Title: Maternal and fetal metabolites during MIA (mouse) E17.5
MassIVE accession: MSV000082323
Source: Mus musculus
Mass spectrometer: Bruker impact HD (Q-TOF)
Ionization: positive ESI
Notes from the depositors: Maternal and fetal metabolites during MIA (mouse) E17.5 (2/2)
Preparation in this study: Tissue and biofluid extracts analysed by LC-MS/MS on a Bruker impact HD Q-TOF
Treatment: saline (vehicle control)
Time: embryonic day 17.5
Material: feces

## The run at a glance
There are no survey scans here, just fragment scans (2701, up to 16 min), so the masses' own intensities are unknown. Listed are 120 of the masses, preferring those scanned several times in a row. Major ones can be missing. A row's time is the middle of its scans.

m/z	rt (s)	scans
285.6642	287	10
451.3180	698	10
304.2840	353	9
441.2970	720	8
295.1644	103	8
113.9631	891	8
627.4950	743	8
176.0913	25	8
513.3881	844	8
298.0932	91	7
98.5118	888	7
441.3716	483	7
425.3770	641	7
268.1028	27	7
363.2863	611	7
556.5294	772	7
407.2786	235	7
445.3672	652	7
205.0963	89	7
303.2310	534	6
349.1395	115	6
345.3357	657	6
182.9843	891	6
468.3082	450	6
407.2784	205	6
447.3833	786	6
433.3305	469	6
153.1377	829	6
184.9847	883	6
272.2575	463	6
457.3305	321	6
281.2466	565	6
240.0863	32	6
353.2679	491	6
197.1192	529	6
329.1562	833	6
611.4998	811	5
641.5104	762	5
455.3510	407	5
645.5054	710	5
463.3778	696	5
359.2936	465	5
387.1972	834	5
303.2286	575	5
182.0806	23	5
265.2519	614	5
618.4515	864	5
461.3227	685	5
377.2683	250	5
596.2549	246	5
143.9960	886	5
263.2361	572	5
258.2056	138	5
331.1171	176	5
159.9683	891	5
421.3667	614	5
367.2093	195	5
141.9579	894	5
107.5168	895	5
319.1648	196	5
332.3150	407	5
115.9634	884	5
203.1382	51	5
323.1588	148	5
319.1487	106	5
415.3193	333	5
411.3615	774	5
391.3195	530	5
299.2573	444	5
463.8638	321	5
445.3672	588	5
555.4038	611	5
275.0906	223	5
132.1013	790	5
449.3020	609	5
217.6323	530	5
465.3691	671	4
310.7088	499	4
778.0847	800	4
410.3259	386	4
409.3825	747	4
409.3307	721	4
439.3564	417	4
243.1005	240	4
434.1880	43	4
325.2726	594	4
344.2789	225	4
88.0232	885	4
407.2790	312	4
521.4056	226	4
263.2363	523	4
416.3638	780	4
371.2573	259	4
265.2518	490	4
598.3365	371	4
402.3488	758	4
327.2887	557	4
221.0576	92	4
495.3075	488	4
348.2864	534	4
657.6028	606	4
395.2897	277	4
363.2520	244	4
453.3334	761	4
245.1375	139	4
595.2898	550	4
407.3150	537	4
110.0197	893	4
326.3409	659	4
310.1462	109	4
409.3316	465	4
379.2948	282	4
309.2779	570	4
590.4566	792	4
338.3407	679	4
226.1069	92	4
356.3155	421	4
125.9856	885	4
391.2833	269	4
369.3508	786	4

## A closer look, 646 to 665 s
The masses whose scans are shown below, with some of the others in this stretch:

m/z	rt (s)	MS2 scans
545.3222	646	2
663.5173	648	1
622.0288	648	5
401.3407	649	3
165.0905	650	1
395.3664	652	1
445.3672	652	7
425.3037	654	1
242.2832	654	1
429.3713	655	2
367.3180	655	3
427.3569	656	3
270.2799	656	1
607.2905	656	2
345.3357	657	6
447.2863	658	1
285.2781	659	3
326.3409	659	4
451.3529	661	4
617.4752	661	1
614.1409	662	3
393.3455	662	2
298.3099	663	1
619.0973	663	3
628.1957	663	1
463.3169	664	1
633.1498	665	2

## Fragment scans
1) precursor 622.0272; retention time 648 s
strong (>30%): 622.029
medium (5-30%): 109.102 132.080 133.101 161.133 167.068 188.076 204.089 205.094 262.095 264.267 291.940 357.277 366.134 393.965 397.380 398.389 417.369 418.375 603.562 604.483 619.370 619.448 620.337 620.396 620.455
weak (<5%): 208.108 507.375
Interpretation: By mass alone: 133.101 C10H13+, 132.080 C9H10N+.

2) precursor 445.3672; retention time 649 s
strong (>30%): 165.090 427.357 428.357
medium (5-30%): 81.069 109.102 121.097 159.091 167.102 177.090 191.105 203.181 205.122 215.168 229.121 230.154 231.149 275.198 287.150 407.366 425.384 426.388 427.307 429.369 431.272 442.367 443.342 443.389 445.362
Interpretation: Composition C29H49O3+; not identified further.
Fragment ions: 445.362: C29H49O3+ (precursor); 427.357: C29H47O2+ (loss of H2O); 275.198: C18H27O2+; 229.121: C15H17O2+; 205.122: C13H17O2+; 191.105: C12H15O2+; 177.090: C11H13O2+; 165.090: C10H13O2+; 81.069: C6H9+

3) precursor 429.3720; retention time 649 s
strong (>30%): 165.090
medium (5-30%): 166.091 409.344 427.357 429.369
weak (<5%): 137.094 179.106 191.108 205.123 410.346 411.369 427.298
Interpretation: Composition C29H49O2+; not identified further.
Fragment ions: 429.369: C29H49O2+ (precursor); 205.123: C13H17O2+; 179.106: C11H15O2+; 165.090: C10H13O2+

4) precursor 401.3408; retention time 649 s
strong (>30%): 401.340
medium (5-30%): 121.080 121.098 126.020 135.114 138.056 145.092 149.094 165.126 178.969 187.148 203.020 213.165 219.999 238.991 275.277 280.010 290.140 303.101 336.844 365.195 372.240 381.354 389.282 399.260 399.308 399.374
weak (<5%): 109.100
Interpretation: Ion formula probably C27H45O2+.

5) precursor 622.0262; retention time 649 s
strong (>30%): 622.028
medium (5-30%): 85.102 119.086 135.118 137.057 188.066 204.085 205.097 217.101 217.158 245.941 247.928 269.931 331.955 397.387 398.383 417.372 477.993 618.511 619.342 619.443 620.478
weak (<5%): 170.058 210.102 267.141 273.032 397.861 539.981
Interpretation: By mass alone: 119.086 C9H11+, 85.102 C6H13+.

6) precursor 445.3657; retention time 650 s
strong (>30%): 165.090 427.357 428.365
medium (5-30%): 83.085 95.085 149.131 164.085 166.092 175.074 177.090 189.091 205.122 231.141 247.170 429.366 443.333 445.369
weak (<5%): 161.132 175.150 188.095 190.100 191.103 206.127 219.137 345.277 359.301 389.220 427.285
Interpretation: Composition C29H49O3+; not identified further.
Fragment ions: 445.369: C29H49O3+ (precursor); 428.365: C29H48O2+•; 427.357: C29H47O2+ (loss of H2O); 247.170: C16H23O2+; 219.137: C14H19O2+; 205.122: C13H17O2+; 189.091: C12H13O2+; 177.090: C11H13O2+; 175.074: C11H11O2+; 165.090: C10H13O2+; 161.132: C12H17+; 149.131: C11H17+; 95.085: C7H11+; 83.085: C6H11+

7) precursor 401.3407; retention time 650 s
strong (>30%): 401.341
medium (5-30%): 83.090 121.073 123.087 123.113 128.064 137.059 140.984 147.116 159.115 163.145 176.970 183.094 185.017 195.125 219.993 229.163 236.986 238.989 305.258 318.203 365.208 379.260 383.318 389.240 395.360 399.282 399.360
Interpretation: Ion formula probably C27H45O2+.

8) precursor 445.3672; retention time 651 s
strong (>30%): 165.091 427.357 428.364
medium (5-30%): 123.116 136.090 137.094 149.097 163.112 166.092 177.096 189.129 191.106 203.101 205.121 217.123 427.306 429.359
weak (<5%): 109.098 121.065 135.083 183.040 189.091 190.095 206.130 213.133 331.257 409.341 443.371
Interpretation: Ion C29H49O3+, likely [M+H]+ of C29H48O3; structure open. Class: Prenol lipids.
Fragment ions: 428.364: C29H48O2+•; 427.357: C29H47O2+ (loss of H2O); 217.123: C14H17O2+; 205.121: C13H17O2+; 191.106: C12H15O2+; 189.091: C12H13O2+; 165.091: C10H13O2+; 163.112: C11H15O+; 123.116: C9H15+
Possible structures for C29H48O3 [M+H]+ (probability): Cc1c(C)c2c(c(C)c1O)CC(=O)C(C)(CCCC(C)CCCC(C)CCCC(C)C)O2, p=0.04; Cc1c(C)c2c(c(C)c1O)CCC(C)(CCCC(C)CCCC(C)CCCC(C)C=O)O2 (in silico), p=0.03; Cc1c(C)c2c(c(C)c1O)CCC(C)(CCCC(C)CCCC(C)CCCC1(C)CO1)O2 (in silico), p=0.03; not listed, p=0.90

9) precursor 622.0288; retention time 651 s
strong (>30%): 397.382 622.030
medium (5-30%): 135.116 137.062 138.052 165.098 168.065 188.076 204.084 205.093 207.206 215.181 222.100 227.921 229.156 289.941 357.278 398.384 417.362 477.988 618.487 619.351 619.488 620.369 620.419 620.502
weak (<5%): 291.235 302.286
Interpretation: By mass alone: 168.065 C8H10NO3+, 135.116 C10H15+.

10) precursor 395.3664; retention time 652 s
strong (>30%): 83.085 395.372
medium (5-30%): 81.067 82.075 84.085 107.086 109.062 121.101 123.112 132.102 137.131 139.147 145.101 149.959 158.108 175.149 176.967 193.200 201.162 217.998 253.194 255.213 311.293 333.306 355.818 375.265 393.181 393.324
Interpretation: By mass alone: 145.101 C11H13+, 139.147 C10H19+, 121.101 C9H13+, 107.086 C8H11+, 83.085 C6H11+.

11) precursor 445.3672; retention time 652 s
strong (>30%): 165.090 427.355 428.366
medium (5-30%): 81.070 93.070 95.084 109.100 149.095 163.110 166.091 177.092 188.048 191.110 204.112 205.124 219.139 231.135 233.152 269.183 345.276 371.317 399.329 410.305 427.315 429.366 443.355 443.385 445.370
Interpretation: Ion C29H49O3+, likely [M+H]+ of C29H48O3; structure open.
Fragment ions: 445.370: C29H49O3+ (precursor); 428.366: C29H48O2+•; 427.355: C29H47O2+ (loss of H2O); 345.276: C23H37O2+; 233.152: C15H21O2+; 165.090: C10H13O2+; 163.110: C11H15O+; 149.095: C10H13O+; 109.100: C8H13+; 93.070: C7H9+; 81.070: C6H9+
Possible structures for C29H48O3 [M+H]+ (probability): Cc1c(C)c2c(c(C)c1O)CC(=O)C(C)(CCCC(C)CCCC(C)CCCC(C)C)O2, p=0.04; Cc1c(C)c2c(c(C)c1O)CCC(C)(CCCC(C)CCCC(C)CCCC(C)C=O)O2 (in silico), p=0.03; Cc1c(C)c2c(c(C)c1O)CCC(C)(CCCC(C)CCCC(C)CCCC1(C)CO1)O2 (in silico), p=0.03; not listed, p=0.90

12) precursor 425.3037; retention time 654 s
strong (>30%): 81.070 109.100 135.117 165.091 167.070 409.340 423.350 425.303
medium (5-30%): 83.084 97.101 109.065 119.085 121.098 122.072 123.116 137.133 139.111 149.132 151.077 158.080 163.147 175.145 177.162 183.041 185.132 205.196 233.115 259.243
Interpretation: Ion formula probably C28H41O3+. This scan alone may not settle the call.
Fragment ions: 425.303: C28H41O3+ (precursor); 233.115: C14H17O3+; 185.132: C14H17+; 177.162: C13H21+; 167.070: C9H11O3+; 165.091: C10H13O2+; 163.147: C12H19+; 149.132: C11H17+; 139.111: C9H15O+; 135.117: C10H15+; 123.116: C9H15+; 122.072: C8H10O+•; 119.085: C9H11+; 109.100: C8H13+; 109.065: C7H9O+; 97.101: C7H13+; 83.084: C6H11+; 81.070: C6H9+

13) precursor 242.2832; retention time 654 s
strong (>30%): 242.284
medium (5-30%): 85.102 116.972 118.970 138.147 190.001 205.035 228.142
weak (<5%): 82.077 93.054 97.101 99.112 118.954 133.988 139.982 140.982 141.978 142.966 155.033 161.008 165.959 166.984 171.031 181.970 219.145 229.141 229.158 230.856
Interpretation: Ion formula probably C16H36N+.

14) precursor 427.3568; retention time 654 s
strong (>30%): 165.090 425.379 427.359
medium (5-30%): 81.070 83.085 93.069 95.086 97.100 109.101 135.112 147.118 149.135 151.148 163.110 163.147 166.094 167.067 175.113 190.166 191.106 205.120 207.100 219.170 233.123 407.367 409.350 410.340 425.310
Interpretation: By mass alone: 163.147 C12H19+, 151.148 C11H19+, 109.101 C8H13+, 97.100 C7H13+, 95.086 C7H11+, 83.085 C6H11+, 81.070 C6H9+.

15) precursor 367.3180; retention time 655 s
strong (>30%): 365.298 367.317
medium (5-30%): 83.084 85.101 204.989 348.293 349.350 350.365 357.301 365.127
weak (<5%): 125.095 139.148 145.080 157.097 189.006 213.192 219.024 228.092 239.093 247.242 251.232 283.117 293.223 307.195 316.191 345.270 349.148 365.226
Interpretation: Composition C21H44NaO3+; not identified further. Another ion of the same compound would help confirm this.

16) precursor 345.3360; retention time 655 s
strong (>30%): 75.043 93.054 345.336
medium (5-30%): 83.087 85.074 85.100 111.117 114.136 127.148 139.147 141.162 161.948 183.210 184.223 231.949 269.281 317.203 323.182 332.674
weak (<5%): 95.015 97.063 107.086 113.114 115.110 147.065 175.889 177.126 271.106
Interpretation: [M+H]+ of MG O-18:0, C21H44O3.
Fragment ions: 345.336: C21H45O3+ (precursor); 269.281: C18H37O+ (loss of C3H8O2); 183.210: C13H27+; 141.162: C10H21+; 139.147: C10H19+; 127.148: C9H19+; 115.110: C7H15O+; 111.117: C8H15+; 107.086: C8H11+; 93.054: C3H9O3+; 85.100: C6H13+; 75.043: C3H7O2+

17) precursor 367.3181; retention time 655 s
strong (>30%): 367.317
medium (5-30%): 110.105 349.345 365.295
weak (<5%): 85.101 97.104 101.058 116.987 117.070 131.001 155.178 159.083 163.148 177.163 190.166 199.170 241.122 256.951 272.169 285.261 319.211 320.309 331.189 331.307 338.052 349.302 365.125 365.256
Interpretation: Appears at about the same time as scan 16, and the two masses fit one molecule, C21H44O3, as [M+H]+ there and [M+Na]+ here. The ion is then C21H44NaO3+.

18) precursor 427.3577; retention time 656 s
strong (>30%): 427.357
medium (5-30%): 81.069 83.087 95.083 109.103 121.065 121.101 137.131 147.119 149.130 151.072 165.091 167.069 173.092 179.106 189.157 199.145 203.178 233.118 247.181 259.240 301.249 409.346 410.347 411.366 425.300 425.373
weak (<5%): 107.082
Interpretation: Ion formula probably C29H47O2+.

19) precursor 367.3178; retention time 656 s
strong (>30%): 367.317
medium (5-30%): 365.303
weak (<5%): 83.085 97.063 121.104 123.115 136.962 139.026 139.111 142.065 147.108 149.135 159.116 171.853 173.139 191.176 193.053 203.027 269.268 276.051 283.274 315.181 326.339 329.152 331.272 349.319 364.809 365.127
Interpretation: Elutes with scan 16, and the two masses fit one molecule, C21H44O3, as [M+H]+ there and [M+Na]+ here. So this ion is probably C21H44NaO3+.

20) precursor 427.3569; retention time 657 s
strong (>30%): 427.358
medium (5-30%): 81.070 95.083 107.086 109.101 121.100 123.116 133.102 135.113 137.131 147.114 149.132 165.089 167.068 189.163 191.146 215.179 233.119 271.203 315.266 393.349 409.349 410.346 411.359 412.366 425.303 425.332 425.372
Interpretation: Ion formula probably C29H47O2+.

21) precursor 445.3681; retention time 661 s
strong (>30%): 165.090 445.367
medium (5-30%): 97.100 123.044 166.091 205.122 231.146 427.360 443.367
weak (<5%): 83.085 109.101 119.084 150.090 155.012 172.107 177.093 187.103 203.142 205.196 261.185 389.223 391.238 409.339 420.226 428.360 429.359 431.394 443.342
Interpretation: Ion C29H49O3+, likely [M+H]+ of C29H48O3; structure open. Class: Prenol lipids.
Fragment ions: 445.367: C29H49O3+ (precursor); 261.185: C17H25O2+; 205.122: C13H17O2+; 165.090: C10H13O2+; 123.044: C7H7O2+; 97.100: C7H13+

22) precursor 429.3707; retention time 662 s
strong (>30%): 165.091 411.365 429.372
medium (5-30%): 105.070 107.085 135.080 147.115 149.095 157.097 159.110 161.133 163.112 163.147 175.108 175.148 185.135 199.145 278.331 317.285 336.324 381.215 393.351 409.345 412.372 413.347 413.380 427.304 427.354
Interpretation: Ion formula probably C29H49O2+. Possibly formed in the source.

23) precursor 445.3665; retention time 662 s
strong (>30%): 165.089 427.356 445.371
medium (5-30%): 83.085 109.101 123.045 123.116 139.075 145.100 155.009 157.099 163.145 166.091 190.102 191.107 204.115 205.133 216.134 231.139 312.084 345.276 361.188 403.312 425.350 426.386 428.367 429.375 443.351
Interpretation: Candidate ion formulas, none certain: C29H49O3+, score 0.95. If C29H49O3+: fragments: 427.356 C29H47O2+, 345.276 C23H37O2+, 191.107 C12H15O2+, 165.089 C10H13O2+, 157.099 C12H13+, 145.100 C11H13+, 139.075 C8H11O2+, 123.116 C9H15+, 109.101 C8H13+, 83.085 C6H11+. Losses from the precursor: H2O to 427.356.

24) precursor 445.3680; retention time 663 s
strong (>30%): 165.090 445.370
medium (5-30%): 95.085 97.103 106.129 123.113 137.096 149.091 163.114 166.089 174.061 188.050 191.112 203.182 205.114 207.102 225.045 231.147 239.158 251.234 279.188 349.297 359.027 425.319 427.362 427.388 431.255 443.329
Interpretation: Candidate ion formulas, none certain: C29H49O3+, score 0.22. By mass alone: 95.085 C7H11+.

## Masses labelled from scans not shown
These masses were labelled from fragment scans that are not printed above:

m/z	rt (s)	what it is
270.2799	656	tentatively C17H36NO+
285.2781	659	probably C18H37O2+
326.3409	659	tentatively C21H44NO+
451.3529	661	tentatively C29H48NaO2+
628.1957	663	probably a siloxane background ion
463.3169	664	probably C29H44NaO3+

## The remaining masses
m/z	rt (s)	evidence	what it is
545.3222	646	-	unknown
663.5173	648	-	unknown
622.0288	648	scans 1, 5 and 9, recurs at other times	unknown (perhaps background, or a peak's tail)
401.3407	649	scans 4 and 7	tentatively C27H45O2+
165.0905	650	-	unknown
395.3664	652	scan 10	unknown
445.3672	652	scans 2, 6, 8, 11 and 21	probably C29H48O3 [M+H]+
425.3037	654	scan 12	tentatively C28H41O3+
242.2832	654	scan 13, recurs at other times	tentatively C16H36N+ (perhaps background, or a peak's tail)
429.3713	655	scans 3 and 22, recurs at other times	C29H49O2+ (perhaps background, or a peak's tail)
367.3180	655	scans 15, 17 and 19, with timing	probably [M+Na]+ of the molecule that gives 345.3357 (MG O-18:0)
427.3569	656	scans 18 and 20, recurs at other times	tentatively C29H47O2+ (perhaps background, or a peak's tail)
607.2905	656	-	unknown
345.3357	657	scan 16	MG O-18:0, C21H44O3 [M+H]+
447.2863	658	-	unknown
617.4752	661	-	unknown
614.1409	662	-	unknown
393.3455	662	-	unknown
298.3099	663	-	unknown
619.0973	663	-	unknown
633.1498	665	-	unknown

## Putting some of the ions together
- At 657 s, 2 masses probably come from one molecule, MG O-18:0 (C21H44O3): 345.3357 [M+H]+ and 367.3180 [M+Na]+.